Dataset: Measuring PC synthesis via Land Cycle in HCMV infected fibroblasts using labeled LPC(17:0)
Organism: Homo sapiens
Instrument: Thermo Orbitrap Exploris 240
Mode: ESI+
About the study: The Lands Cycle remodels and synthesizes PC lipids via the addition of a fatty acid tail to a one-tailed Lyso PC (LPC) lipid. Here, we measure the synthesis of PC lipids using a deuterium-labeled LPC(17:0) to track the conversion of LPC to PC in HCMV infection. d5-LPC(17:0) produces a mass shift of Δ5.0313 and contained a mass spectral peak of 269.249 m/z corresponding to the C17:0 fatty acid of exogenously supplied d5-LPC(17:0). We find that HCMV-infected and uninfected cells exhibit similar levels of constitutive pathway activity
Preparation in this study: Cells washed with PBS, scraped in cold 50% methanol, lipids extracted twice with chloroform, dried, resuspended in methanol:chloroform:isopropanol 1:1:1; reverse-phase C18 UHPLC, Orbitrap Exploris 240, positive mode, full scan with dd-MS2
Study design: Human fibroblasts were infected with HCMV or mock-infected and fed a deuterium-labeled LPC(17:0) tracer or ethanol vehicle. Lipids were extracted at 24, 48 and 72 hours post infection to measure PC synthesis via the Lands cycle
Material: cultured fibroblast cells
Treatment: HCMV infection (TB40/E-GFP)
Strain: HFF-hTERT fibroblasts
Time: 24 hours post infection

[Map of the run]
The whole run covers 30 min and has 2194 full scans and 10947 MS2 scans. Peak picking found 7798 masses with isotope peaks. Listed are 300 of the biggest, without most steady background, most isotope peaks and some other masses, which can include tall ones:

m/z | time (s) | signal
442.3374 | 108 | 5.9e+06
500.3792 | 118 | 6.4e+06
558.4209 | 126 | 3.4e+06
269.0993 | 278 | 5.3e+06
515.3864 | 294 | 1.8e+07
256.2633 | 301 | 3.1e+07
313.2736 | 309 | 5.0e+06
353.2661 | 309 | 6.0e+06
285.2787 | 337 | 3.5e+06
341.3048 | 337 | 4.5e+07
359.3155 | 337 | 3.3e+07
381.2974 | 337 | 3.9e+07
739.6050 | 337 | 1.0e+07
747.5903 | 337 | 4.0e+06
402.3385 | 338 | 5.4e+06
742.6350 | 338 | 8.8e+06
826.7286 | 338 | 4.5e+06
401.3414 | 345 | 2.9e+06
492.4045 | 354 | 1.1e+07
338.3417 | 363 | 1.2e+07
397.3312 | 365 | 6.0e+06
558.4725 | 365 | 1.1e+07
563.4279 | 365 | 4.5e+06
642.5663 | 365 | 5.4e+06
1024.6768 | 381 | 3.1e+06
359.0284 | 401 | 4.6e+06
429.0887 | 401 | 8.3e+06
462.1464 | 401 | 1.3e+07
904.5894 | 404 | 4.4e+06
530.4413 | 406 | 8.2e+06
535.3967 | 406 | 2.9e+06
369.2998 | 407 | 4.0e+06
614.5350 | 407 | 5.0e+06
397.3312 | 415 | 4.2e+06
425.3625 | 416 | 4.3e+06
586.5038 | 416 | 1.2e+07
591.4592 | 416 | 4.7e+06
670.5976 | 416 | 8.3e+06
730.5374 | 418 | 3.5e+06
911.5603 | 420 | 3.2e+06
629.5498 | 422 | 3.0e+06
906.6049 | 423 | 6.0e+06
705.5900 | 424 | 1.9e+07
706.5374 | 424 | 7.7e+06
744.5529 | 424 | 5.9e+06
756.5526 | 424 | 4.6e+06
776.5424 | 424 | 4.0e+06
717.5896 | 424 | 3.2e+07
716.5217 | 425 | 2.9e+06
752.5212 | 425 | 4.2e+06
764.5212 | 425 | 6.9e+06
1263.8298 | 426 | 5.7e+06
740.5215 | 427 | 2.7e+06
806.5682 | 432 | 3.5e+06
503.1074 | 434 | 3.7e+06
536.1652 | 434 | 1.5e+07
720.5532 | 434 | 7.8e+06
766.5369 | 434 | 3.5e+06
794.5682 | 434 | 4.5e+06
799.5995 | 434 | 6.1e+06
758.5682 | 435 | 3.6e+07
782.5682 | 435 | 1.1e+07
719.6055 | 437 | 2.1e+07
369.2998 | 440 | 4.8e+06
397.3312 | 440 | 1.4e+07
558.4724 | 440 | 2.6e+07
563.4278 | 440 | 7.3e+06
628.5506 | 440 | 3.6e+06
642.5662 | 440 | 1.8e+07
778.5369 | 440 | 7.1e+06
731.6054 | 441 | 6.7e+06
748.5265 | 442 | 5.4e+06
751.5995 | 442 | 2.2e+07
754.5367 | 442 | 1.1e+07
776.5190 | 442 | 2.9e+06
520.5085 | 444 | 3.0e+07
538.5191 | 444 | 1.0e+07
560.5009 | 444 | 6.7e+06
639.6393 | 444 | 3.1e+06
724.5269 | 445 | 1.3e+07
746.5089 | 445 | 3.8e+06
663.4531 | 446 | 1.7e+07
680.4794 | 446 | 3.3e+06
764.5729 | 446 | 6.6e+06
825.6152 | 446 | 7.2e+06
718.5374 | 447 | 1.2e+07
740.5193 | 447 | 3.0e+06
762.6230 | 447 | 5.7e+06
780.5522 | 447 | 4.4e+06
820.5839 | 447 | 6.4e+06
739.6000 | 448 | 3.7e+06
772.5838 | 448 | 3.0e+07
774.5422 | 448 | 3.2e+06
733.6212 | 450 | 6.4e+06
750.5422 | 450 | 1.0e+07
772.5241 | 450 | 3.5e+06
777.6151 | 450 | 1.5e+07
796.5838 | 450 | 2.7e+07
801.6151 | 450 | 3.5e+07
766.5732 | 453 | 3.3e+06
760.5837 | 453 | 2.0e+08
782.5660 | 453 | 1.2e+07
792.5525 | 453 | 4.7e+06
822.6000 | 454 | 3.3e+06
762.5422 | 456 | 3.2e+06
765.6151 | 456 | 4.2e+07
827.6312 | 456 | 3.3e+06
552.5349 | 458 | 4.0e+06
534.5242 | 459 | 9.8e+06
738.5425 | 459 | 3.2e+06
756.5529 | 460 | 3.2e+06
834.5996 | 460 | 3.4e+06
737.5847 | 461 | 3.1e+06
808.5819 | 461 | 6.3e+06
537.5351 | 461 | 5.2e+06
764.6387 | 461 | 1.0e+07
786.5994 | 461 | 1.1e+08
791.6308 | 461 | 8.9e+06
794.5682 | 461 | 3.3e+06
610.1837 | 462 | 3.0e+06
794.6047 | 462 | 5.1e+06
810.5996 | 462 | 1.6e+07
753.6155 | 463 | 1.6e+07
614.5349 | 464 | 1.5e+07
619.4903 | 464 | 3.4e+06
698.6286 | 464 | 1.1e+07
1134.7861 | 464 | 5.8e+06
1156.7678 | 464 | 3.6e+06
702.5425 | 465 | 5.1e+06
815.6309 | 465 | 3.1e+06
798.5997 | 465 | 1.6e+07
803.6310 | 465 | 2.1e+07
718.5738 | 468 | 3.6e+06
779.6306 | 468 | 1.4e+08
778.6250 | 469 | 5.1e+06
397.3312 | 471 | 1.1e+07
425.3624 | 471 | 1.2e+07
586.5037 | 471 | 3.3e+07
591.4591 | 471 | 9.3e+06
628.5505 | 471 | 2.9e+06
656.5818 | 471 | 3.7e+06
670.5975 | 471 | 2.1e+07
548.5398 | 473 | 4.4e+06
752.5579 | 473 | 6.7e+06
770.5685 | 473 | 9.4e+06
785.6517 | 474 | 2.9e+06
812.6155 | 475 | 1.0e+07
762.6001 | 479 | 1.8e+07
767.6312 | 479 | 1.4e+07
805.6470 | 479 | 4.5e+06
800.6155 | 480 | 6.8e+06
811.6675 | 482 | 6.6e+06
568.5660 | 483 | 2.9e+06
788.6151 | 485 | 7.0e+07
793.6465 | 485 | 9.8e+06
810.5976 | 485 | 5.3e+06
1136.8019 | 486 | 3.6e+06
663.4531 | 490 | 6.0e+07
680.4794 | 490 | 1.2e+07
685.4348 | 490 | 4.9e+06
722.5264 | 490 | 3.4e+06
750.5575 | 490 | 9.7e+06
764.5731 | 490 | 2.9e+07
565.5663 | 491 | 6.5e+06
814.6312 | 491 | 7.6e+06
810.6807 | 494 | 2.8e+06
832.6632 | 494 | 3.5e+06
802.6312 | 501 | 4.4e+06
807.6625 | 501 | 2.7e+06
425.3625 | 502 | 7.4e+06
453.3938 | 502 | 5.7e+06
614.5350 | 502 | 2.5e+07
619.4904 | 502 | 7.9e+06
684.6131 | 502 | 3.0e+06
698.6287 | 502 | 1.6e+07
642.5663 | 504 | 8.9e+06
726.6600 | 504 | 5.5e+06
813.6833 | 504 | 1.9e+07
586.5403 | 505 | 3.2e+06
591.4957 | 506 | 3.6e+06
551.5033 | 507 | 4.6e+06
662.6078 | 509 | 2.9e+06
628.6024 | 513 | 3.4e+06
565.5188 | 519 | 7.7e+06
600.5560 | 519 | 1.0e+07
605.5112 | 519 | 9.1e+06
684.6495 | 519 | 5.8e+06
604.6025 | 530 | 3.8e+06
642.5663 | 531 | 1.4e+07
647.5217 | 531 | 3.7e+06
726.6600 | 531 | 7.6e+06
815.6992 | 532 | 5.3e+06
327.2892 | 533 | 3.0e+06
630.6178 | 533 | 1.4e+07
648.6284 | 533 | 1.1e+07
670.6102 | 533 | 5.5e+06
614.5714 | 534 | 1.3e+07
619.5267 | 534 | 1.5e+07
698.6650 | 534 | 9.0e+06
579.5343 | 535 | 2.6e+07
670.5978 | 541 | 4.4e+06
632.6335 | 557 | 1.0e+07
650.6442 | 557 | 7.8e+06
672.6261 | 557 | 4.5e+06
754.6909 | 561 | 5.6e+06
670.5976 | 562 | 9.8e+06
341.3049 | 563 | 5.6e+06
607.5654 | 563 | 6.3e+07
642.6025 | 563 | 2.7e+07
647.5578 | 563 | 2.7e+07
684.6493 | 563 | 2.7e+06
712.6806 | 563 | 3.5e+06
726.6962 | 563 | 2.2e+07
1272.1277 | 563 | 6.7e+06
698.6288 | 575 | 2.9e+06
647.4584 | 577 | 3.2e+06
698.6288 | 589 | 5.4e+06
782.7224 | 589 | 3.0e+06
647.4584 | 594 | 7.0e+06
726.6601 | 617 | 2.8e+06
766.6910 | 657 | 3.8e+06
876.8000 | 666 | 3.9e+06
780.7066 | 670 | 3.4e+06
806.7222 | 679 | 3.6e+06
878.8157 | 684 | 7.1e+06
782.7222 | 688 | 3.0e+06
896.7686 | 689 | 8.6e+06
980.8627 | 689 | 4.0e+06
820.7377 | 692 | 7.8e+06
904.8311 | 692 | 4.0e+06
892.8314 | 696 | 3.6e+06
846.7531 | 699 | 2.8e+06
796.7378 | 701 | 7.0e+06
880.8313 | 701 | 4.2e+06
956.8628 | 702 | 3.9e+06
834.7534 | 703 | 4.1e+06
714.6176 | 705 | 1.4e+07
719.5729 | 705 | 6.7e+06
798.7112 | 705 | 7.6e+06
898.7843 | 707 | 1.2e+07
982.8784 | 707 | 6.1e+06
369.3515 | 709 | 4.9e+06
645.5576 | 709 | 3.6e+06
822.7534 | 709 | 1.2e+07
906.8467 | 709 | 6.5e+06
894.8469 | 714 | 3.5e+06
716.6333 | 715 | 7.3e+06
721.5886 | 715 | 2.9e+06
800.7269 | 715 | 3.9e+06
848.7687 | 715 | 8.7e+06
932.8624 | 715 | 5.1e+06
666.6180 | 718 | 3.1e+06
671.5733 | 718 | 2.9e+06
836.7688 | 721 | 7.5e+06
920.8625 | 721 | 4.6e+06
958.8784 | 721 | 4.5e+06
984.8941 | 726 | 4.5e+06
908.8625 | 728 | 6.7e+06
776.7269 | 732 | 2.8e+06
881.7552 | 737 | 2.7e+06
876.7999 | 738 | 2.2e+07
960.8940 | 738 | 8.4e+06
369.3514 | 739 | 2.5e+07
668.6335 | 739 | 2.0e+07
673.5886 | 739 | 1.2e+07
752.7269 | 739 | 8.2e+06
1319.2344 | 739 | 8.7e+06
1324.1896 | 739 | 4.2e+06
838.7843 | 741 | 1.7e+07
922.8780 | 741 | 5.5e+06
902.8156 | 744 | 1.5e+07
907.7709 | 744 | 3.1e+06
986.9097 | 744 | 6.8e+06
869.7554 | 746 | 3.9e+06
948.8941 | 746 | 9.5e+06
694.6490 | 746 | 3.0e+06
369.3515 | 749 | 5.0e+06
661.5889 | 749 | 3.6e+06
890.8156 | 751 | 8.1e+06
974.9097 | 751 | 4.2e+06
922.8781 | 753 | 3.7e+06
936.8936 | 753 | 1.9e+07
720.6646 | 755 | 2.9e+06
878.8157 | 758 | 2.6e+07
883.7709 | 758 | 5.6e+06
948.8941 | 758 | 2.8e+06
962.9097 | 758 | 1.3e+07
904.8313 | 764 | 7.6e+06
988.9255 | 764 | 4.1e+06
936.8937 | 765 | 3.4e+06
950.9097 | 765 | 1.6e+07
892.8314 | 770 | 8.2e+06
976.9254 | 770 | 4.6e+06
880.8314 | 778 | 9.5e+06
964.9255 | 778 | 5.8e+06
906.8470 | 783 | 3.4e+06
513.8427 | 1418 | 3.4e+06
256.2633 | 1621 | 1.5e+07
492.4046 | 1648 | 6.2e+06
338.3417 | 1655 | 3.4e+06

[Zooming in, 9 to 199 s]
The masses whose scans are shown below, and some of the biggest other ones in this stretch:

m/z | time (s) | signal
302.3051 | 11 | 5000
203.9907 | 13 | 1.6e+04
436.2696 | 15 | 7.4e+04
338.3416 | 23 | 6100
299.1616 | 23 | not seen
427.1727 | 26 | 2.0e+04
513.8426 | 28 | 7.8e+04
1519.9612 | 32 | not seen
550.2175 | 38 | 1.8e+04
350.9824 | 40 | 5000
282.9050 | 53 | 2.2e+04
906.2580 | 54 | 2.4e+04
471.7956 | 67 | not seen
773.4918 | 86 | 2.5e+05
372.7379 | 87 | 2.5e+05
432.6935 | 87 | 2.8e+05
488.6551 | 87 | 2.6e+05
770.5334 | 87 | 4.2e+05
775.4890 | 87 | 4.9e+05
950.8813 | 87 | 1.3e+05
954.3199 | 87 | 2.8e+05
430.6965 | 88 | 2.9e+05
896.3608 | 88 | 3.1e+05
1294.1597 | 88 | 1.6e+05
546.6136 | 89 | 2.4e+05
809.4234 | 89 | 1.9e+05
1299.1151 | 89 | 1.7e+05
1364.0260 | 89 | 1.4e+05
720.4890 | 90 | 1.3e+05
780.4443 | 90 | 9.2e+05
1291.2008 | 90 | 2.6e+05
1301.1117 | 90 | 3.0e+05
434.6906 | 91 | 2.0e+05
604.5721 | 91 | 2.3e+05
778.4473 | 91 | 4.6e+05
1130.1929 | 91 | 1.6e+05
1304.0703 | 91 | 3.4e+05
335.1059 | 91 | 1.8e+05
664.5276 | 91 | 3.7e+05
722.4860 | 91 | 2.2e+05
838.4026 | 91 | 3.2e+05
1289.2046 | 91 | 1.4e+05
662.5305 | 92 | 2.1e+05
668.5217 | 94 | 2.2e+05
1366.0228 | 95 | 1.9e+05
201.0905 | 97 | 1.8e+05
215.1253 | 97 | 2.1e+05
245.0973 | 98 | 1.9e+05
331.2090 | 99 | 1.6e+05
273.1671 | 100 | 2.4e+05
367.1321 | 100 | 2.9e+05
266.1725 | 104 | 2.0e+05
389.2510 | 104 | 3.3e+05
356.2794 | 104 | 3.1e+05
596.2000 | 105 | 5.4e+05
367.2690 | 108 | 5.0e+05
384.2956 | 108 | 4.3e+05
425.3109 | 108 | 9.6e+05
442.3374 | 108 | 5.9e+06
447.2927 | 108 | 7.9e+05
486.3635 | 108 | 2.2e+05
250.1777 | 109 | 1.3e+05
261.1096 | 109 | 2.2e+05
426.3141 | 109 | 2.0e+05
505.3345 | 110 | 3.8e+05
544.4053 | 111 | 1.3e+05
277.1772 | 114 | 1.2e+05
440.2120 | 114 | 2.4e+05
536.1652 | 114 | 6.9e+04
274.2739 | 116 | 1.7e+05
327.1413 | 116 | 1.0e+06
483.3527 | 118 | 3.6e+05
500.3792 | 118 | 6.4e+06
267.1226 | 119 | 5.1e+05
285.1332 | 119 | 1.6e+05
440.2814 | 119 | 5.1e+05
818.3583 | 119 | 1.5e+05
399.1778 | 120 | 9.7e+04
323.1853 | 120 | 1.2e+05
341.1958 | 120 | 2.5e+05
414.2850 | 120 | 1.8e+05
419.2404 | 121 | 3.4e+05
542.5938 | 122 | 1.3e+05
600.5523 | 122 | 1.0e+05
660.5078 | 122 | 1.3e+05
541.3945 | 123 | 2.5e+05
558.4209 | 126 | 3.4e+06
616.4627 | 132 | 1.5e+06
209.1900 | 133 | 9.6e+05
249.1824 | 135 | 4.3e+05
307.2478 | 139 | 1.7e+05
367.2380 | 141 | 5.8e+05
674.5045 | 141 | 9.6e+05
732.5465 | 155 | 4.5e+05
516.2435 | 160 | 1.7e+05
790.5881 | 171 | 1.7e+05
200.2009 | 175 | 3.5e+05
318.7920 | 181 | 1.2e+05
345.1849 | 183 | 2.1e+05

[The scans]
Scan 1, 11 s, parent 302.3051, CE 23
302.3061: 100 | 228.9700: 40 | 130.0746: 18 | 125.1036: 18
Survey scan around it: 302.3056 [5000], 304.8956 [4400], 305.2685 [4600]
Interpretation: Ion formula C18H40NO2+; adduct and structure open.

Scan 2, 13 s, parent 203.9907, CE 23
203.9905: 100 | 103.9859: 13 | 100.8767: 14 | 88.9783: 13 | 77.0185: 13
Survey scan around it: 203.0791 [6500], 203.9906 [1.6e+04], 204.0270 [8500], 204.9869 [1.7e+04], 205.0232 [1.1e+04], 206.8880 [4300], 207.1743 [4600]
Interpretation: Reads as inorganic or metal-containing ion.

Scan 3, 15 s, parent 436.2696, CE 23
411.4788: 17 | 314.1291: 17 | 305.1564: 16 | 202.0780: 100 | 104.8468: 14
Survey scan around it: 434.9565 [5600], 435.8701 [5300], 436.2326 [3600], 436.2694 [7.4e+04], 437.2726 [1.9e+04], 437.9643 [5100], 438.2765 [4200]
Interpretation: Formula candidates: C24H38NO6+, score 0.14.

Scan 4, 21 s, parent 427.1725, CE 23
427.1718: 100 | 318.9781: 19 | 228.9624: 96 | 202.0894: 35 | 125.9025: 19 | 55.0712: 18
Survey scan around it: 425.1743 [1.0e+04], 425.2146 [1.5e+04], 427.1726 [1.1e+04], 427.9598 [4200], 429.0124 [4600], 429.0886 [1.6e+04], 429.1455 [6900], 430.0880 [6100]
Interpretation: Tentative composition C22H28NaO7+. This ion alone may not settle the call. Much of the strong signal is not assigned to this ion.

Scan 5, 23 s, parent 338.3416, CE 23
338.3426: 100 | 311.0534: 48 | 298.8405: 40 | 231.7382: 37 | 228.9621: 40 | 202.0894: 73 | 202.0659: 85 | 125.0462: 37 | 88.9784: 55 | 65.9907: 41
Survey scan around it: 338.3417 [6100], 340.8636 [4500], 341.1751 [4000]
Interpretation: Ion formula C22H44NO+; adduct and structure open. A better scan would help confirm this. Much of the strong signal is not assigned to this ion.

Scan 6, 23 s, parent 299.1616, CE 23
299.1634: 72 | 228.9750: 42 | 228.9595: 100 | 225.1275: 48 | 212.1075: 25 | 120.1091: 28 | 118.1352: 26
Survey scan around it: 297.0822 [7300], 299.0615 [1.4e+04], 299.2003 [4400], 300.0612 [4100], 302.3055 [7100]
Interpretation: Tentative composition C17H24NaO3+. This ion alone may not settle the call. Much of the strong signal is not assigned to this ion.

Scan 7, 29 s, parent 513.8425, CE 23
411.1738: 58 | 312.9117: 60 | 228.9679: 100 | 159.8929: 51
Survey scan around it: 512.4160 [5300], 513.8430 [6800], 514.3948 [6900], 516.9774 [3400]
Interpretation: Reads as inorganic or metal-containing ion. The spectrum may be mixed.

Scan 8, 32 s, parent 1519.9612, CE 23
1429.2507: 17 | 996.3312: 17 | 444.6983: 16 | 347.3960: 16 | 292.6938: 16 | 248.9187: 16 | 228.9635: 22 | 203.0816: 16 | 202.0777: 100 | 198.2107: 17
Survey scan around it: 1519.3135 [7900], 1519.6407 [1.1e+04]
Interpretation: Tentative composition C85H142NaO17P2+.

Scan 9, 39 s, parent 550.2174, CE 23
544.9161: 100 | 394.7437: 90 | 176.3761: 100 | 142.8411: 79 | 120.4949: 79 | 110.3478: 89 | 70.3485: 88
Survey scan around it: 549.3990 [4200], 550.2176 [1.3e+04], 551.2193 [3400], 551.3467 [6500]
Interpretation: Ion formula C26H42NNaO4PS2+; adduct and structure open. A better scan would help confirm this. Much of the strong signal is not assigned to this ion.

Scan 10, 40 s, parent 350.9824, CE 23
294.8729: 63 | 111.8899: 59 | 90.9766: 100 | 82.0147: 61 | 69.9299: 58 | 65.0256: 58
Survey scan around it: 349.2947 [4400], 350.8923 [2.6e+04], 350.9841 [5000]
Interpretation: Reads as inorganic or metal-containing ion. The spectrum may be mixed.

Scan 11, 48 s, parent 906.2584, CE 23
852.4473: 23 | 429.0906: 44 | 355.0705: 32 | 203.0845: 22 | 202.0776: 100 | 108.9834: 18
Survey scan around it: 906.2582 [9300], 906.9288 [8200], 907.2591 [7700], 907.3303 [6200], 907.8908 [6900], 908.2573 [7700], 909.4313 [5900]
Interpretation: Reads as siloxane background ion.

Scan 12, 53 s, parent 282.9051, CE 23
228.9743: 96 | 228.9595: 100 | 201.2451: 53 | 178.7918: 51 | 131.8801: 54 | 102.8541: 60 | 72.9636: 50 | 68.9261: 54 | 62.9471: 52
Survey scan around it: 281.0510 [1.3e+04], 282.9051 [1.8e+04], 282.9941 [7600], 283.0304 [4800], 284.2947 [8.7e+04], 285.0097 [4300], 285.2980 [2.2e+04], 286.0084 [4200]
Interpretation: Reads as inorganic or metal-containing ion.

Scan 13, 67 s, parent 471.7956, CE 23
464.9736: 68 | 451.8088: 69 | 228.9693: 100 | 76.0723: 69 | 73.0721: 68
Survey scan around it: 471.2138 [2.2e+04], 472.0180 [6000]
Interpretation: Reads as inorganic or metal-containing ion.

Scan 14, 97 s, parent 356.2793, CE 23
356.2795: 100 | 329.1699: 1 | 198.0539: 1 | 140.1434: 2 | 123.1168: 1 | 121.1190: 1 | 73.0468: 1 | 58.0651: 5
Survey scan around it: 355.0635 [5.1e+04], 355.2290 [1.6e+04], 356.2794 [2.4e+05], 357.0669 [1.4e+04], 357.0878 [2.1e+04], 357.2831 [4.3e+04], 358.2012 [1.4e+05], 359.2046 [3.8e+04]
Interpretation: Ion C20H38NO4+, likely [M+H]+ of C20H37NO4; structure open.
Peak formulas, by exact mass: 58.0651 C3H8N+; 123.1168 C9H15+; 140.1434 C9H18N+; 356.2795 precursor

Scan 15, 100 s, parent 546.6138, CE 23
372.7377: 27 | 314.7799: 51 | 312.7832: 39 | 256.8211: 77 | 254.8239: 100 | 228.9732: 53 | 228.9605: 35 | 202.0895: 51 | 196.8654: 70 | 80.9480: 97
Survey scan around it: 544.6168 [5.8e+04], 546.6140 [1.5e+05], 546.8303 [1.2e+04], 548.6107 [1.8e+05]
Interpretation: Reads as inorganic or metal-containing ion.

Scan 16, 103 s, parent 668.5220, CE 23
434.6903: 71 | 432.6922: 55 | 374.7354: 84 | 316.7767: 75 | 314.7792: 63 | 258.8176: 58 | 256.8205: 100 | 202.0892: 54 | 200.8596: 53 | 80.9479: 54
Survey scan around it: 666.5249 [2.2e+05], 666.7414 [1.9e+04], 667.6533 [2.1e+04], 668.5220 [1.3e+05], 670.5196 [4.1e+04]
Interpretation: Reads as inorganic or metal-containing ion.

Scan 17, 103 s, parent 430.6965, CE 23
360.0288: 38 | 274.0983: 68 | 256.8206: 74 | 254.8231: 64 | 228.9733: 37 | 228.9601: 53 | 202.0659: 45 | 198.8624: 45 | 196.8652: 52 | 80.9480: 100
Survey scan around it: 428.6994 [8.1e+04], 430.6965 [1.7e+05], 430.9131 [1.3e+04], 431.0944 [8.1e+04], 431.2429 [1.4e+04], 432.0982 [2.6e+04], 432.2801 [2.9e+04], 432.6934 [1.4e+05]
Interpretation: Reads as inorganic or metal-containing ion.

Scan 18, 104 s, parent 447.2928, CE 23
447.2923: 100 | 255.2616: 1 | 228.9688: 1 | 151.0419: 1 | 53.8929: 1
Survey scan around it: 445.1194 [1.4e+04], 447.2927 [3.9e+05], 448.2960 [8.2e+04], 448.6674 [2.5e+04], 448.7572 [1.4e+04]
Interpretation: Ion formula C21H44NaO8+; adduct and structure open. This ion alone may not settle the call.

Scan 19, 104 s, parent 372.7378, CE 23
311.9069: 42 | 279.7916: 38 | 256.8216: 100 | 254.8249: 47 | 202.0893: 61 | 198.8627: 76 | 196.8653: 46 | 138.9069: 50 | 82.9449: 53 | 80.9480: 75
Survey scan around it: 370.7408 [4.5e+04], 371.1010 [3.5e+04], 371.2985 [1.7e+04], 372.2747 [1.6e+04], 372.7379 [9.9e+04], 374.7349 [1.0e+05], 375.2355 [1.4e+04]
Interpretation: Reads as inorganic or metal-containing ion.

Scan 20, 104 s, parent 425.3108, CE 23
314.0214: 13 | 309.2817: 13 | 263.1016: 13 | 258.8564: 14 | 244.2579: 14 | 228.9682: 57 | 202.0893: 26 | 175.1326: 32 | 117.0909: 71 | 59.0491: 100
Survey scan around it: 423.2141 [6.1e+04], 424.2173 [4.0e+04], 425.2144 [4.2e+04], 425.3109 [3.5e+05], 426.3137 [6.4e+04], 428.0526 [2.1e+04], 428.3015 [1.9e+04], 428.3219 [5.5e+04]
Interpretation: Comes out with scan 18, and together they fit one molecule, C21H44O8, as [M+Na]+ there and [M+H]+ here. Tentatively PPG (7), CC(O)COC(C)COC(C)COC(C)COC(C)COC(C)COC(C)CO or a related isomer (C21H44O8, [M+H]+). A better scan would help confirm this.
Possible structures for C21H44O8 [M+H]+ (probability): PPG (7), CC(O)COC(C)COC(C)COC(C)COC(C)COC(C)COC(C)CO 43%; OCCCOCCCOCCCOCCCOCCCOCCCOCCCO 8%; CC(O)COCC(C)OCC(C)OCC(C)OCC(C)OCC(C)OCC(C)O 4%; other 45%
Peak formulas, by exact mass: 59.0491 C3H7O+; 117.0909 C6H13O2+; 175.1326 C9H19O3+

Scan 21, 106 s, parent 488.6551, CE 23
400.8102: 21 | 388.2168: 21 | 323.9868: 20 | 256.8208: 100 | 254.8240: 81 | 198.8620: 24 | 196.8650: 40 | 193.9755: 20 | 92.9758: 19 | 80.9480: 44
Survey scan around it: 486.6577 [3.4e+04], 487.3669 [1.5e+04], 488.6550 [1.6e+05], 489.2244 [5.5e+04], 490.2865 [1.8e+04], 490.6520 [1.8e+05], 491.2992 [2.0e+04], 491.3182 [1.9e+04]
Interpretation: Reads as inorganic or metal-containing ion.

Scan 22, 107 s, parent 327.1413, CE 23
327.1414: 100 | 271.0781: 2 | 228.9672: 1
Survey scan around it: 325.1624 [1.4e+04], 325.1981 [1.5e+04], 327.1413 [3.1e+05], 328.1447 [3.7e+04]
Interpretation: Ion C14H24NaO7+, likely [M+Na]+ of C14H24O7; structure open. A better scan would help confirm this.
Possible structures for C14H24O7 [M+Na]+ (probability): 5-butoxy-3-butoxycarbonyl-3-hydroxy-5-oxopentanoic acid, CCCCOC(=O)CC(O)(CC(=O)O)C(=O)OCCCC 18%; 1,3-Dibutyl citrate, CCCCOC(=O)CC(O)(CC(=O)OCCCC)C(=O)O 7%; other 75%
Peak formulas, by exact mass: 271.0781 C10H16NaO7+ (C4H8 lost); 327.1414 precursor

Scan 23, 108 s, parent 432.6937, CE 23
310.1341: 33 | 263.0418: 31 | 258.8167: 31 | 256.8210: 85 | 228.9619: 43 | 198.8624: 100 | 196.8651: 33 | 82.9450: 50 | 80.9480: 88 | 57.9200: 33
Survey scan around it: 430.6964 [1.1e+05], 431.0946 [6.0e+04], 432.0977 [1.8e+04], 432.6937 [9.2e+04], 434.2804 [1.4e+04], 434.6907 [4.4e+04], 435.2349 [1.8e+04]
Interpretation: Reads as inorganic or metal-containing ion.

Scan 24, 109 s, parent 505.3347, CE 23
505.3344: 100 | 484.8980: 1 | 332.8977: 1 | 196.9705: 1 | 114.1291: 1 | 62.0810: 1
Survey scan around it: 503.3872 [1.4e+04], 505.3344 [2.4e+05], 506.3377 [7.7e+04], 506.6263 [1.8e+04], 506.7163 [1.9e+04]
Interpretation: Ion formula C24H50NaO9+; adduct and structure open. This ion alone may not settle the call.

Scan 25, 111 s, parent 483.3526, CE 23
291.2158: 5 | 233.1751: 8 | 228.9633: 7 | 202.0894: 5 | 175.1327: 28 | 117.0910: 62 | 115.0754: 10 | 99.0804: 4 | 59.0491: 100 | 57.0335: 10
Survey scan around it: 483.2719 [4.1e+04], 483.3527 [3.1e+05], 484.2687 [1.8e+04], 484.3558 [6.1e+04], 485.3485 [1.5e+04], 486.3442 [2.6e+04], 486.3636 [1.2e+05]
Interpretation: [M+H]+, C24H50O9, CC(O)COC(C)COC(C)COC(C)COC(C)COC(C)COC(C)COC(C)CO, PPG (8) [level 2].
Peak formulas, by exact mass: 57.0335 C3H5O+; 59.0491 C3H7O+; 99.0804 C6H11O+; 115.0754 C6H11O2+; 117.0910 C6H13O2+; 175.1327 C9H19O3+; 233.1751 C12H25O4+

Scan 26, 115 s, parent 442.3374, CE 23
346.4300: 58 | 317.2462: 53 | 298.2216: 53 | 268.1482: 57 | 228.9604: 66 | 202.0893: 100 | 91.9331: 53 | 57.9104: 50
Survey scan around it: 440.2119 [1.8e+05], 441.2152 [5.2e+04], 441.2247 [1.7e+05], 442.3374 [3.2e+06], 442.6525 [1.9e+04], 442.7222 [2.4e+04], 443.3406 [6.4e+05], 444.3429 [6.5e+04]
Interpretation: Elutes with scan 18, and the two masses fit one molecule, C21H44O8, as [M+Na]+ there and [M+NH4]+ here. That would make the ion C21H48NO8+.

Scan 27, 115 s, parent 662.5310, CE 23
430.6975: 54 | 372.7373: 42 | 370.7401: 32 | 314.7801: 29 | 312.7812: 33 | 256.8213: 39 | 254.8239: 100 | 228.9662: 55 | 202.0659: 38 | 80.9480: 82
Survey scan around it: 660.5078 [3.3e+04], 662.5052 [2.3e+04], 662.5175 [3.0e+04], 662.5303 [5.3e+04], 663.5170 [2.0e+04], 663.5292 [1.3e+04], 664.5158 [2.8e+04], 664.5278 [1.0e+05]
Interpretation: Reads as inorganic or metal-containing ion.

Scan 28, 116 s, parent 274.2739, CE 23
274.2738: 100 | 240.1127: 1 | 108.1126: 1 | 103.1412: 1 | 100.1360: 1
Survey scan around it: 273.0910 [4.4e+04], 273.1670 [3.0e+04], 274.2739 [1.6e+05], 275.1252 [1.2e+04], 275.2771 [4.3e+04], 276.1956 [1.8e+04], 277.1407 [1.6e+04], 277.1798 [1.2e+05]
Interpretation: Tentative composition C16H36NO2+.

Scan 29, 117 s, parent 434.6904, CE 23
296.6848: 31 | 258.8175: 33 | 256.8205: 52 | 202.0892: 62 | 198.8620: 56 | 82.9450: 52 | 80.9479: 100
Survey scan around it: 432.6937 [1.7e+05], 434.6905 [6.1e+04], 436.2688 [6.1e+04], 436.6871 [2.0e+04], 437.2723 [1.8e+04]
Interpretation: Reads as inorganic or metal-containing ion.

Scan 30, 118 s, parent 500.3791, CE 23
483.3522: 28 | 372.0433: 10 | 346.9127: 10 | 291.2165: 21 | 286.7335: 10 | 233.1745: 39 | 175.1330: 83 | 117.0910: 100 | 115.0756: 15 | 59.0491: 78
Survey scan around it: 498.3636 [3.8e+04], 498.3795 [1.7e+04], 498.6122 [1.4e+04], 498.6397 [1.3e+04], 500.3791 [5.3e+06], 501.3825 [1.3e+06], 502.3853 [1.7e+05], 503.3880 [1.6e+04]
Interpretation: Appears at about the same time as scan 25, and the two masses fit one molecule, C24H50O9, as [M+H]+ there and [M+NH4]+ here. [M+NH4]+ of C24H50O9; best candidate, uncertain: PPG (8), CC(O)COC(C)COC(C)COC(C)COC(C)COC(C)COC(C)COC(C)CO.
Possible structures for C24H50O9 [M+NH4]+ (probability): PPG (8), CC(O)COC(C)COC(C)COC(C)COC(C)COC(C)COC(C)COC(C)CO 68%; CC(O)COC(C)COC(C)COC(C)COCC(C)OCC(C)OCC(C)OCC(C)O 6%; other 26%
Peak formulas, by exact mass: 59.0491 C3H7O+; 115.0756 C6H11O2+; 117.0910 C6H13O2+; 175.1330 C9H19O3+; 233.1745 C12H25O4+; 483.3522 C24H51O9+ (NH3 lost)

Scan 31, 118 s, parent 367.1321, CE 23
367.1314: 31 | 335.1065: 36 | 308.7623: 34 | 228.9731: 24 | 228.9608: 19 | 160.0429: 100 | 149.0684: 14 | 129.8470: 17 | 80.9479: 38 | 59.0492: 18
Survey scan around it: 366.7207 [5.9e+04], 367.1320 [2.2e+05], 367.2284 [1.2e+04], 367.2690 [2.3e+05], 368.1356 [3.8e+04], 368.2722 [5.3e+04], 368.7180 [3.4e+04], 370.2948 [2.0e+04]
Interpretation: [M+H]+ of C17H22N2O5S; best candidate, uncertain: COC(=O)C(NC(=O)Cc1ccccc1)C1NC(C(=O)O)C(C)(C)S1. A better scan would help confirm this. The spectrum may be mixed.
Possible structures for C17H22N2O5S [M+H]+ (probability): COC(=O)C(NC(=O)Cc1ccccc1)C1NC(C(=O)O)C(C)(C)S1 70%; other 30%
Peak formulas, by exact mass: 59.0492 C3H7O+; 160.0429 C6H10NO2S+; 335.1065 C16H19N2O4S+ (CH4O lost); 367.1314 precursor

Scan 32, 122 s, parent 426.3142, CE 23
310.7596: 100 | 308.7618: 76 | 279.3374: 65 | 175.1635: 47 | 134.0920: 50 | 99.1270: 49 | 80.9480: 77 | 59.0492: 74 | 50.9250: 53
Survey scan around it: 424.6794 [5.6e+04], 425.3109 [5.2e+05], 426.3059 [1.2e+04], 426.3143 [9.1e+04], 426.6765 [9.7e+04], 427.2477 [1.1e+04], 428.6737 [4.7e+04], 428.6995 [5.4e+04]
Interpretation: Tentative composition C21H45O8+. What was isolated is the M+1 isotope of that ion. The spectrum may be mixed.

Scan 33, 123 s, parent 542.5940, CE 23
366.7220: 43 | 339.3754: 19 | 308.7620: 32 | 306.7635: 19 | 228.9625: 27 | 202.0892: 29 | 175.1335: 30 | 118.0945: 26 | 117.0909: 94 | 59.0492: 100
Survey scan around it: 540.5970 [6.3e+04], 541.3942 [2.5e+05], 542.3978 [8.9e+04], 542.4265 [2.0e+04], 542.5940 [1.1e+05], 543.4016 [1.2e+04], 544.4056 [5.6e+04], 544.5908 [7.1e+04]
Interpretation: Unassigned.

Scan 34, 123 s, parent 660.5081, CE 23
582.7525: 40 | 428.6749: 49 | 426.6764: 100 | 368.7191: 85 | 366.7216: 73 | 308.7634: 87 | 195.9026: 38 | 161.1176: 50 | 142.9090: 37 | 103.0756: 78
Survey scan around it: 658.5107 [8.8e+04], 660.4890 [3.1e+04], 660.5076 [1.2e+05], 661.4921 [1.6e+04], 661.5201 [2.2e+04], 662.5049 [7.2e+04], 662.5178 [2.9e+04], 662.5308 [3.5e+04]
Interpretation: Reads as inorganic or metal-containing ion.

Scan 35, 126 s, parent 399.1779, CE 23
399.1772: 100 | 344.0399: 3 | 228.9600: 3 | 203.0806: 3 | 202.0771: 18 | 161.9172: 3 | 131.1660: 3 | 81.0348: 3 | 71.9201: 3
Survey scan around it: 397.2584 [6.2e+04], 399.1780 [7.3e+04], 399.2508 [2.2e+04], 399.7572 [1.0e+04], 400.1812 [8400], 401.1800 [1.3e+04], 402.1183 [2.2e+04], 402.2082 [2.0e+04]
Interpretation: Tentative composition C21H28NaO6+. A better scan would help confirm this.

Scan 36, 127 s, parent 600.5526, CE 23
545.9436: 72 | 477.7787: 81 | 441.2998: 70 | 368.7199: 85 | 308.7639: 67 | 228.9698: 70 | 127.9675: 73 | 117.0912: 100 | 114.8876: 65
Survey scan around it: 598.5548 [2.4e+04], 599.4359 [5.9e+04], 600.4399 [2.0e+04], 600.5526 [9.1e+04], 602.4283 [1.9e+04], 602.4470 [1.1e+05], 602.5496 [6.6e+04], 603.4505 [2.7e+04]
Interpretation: Reads as inorganic or metal-containing ion.

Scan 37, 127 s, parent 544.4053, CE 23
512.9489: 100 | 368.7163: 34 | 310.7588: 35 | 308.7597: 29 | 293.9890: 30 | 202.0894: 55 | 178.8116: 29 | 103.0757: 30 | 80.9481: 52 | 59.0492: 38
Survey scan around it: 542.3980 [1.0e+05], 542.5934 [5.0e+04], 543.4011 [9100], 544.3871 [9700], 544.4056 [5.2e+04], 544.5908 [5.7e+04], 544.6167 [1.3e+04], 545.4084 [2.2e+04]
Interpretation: No annotation. The spectrum may be mixed.

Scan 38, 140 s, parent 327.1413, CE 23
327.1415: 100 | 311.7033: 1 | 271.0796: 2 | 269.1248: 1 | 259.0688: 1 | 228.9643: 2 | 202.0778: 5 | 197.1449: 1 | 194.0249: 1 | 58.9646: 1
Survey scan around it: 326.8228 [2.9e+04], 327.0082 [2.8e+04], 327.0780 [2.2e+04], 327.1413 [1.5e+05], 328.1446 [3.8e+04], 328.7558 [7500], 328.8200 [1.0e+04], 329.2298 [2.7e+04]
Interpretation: Tentative composition C14H24NaO7+. A better scan would help confirm this.

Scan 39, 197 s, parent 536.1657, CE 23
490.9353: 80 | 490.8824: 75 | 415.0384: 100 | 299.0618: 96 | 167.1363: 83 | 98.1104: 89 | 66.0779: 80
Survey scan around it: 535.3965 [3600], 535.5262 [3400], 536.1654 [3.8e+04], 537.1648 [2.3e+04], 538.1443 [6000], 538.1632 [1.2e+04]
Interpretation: Reads as siloxane background ion. A better scan would help confirm this.

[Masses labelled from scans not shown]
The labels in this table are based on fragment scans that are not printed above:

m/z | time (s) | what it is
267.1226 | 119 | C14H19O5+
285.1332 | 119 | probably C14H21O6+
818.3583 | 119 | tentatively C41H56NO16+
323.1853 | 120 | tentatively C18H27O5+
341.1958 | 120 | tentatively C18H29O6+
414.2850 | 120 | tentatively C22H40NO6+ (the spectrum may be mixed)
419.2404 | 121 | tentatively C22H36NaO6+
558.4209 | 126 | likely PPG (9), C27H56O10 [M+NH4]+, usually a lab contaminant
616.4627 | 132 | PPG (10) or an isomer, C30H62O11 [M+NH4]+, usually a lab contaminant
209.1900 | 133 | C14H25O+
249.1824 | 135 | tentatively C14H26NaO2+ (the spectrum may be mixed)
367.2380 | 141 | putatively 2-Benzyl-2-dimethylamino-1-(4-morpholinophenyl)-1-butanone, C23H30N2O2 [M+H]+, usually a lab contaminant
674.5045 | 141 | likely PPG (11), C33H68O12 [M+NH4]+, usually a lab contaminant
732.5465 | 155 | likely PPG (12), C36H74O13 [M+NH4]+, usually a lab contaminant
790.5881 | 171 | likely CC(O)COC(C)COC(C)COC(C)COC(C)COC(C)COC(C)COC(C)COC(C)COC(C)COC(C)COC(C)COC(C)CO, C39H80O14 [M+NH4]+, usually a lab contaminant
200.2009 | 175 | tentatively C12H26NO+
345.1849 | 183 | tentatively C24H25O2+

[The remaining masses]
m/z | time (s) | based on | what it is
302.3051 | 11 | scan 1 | probably C18H40NO2+
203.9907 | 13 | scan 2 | probably an inorganic or metal-containing ion
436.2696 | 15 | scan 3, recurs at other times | not assigned (perhaps background, or a peak's tail)
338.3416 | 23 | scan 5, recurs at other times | probably C22H44NO+ (the spectrum may be mixed) (perhaps background, or a peak's tail)
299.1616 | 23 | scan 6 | tentatively C17H24NaO3+ (the spectrum may be mixed) (not in the survey scan, so doubtful)
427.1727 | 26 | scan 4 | tentatively C22H28NaO7+ (the spectrum may be mixed)
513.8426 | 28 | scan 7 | probably an inorganic or metal-containing ion
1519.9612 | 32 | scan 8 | tentatively C85H142NaO17P2+ (not in the survey scan, so doubtful)
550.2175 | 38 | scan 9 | probably C26H42NNaO4PS2+ (the spectrum may be mixed)
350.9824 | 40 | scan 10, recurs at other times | probably an inorganic or metal-containing ion (perhaps background, or a peak's tail)
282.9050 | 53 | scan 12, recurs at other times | probably an inorganic or metal-containing ion (perhaps background, or a peak's tail)
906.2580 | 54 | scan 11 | probably a siloxane background ion
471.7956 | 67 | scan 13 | probably an inorganic or metal-containing ion (not in the survey scan, so doubtful)
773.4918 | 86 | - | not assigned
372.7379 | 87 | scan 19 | probably an inorganic or metal-containing ion
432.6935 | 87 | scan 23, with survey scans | probably an isotope peak of 430.6965
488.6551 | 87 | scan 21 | probably an inorganic or metal-containing ion
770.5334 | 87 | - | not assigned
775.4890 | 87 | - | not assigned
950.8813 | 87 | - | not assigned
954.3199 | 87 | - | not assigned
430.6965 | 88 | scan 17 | probably an inorganic or metal-containing ion
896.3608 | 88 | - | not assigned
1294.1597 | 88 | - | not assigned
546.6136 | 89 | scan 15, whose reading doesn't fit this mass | not assigned
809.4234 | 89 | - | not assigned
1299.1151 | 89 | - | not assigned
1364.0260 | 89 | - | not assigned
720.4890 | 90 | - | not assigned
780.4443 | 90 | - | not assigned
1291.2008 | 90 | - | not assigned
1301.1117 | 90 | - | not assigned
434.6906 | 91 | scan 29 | probably an inorganic or metal-containing ion
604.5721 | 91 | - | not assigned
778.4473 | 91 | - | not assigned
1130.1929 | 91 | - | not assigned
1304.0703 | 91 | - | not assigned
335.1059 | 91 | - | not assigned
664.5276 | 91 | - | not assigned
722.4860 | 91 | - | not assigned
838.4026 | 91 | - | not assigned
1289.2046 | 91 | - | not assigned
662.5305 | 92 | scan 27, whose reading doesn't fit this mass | not assigned
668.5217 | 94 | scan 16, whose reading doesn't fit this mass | not assigned
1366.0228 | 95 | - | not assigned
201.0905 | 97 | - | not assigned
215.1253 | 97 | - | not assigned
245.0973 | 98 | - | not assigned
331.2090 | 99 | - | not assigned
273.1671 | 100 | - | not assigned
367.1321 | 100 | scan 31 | tentatively COC(=O)C(NC(=O)Cc1ccccc1)C1NC(C(=O)O)C(C)(C)S1, C17H22N2O5S [M+H]+ (the spectrum may be mixed)
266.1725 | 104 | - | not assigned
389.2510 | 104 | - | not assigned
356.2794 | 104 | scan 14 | probably C20H37NO4 [M+H]+
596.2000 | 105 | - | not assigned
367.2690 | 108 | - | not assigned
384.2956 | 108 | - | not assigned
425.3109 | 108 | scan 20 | tentatively PPG (7) or an isomer, C21H44O8 [M+H]+, usually a lab contaminant
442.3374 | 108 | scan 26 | probably C21H48NO8+
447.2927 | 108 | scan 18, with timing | probably [M+Na]+ of the molecule that gives 425.3109 (tentatively PPG (7) or an isomer), usually a lab contaminant
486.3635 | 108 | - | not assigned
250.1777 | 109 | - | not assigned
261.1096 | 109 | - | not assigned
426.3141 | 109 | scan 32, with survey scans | probably an isotope peak of 425.3109
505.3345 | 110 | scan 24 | probably C24H50NaO9+
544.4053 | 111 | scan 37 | not assigned
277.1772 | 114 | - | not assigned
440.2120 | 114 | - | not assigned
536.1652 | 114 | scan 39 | probably a siloxane background ion
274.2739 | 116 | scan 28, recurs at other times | tentatively C16H36NO2+ (perhaps background, or a peak's tail)
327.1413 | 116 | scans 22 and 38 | probably C14H24O7 [M+Na]+
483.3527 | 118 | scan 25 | putatively PPG (8), C24H50O9 [M+H]+, usually a lab contaminant
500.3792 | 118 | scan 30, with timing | probably [M+NH4]+ of the molecule that gives 483.3527 (putatively PPG (8)), usually a lab contaminant
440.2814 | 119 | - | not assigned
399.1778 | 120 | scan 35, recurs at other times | tentatively C21H28NaO6+ (perhaps background, or a peak's tail)
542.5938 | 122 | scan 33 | not assigned
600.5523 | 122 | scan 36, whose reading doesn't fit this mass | not assigned
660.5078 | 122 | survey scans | probably an isotope peak of 658.5107
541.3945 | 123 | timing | probably [M+H]+ of the molecule that gives 558.4209 (likely PPG (9)), usually a lab contaminant
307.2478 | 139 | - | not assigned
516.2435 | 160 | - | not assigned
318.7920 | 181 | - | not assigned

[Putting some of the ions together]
- At 108 s, 2 masses probably come from one molecule, tentatively PPG (7) or an isomer (C21H44O8), usually a lab contaminant: 425.3109 [M+H]+ and 447.2927 [M+Na]+.
- At 118 s, 2 masses probably come from one molecule, putatively PPG (8) (C24H50O9), usually a lab contaminant: 483.3527 [M+H]+ and 500.3792 [M+NH4]+.
- At 126 s, 2 masses probably come from one molecule, likely PPG (9) (C27H56O10), usually a lab contaminant: 558.4209 [M+NH4]+ and 541.3945 [M+H]+.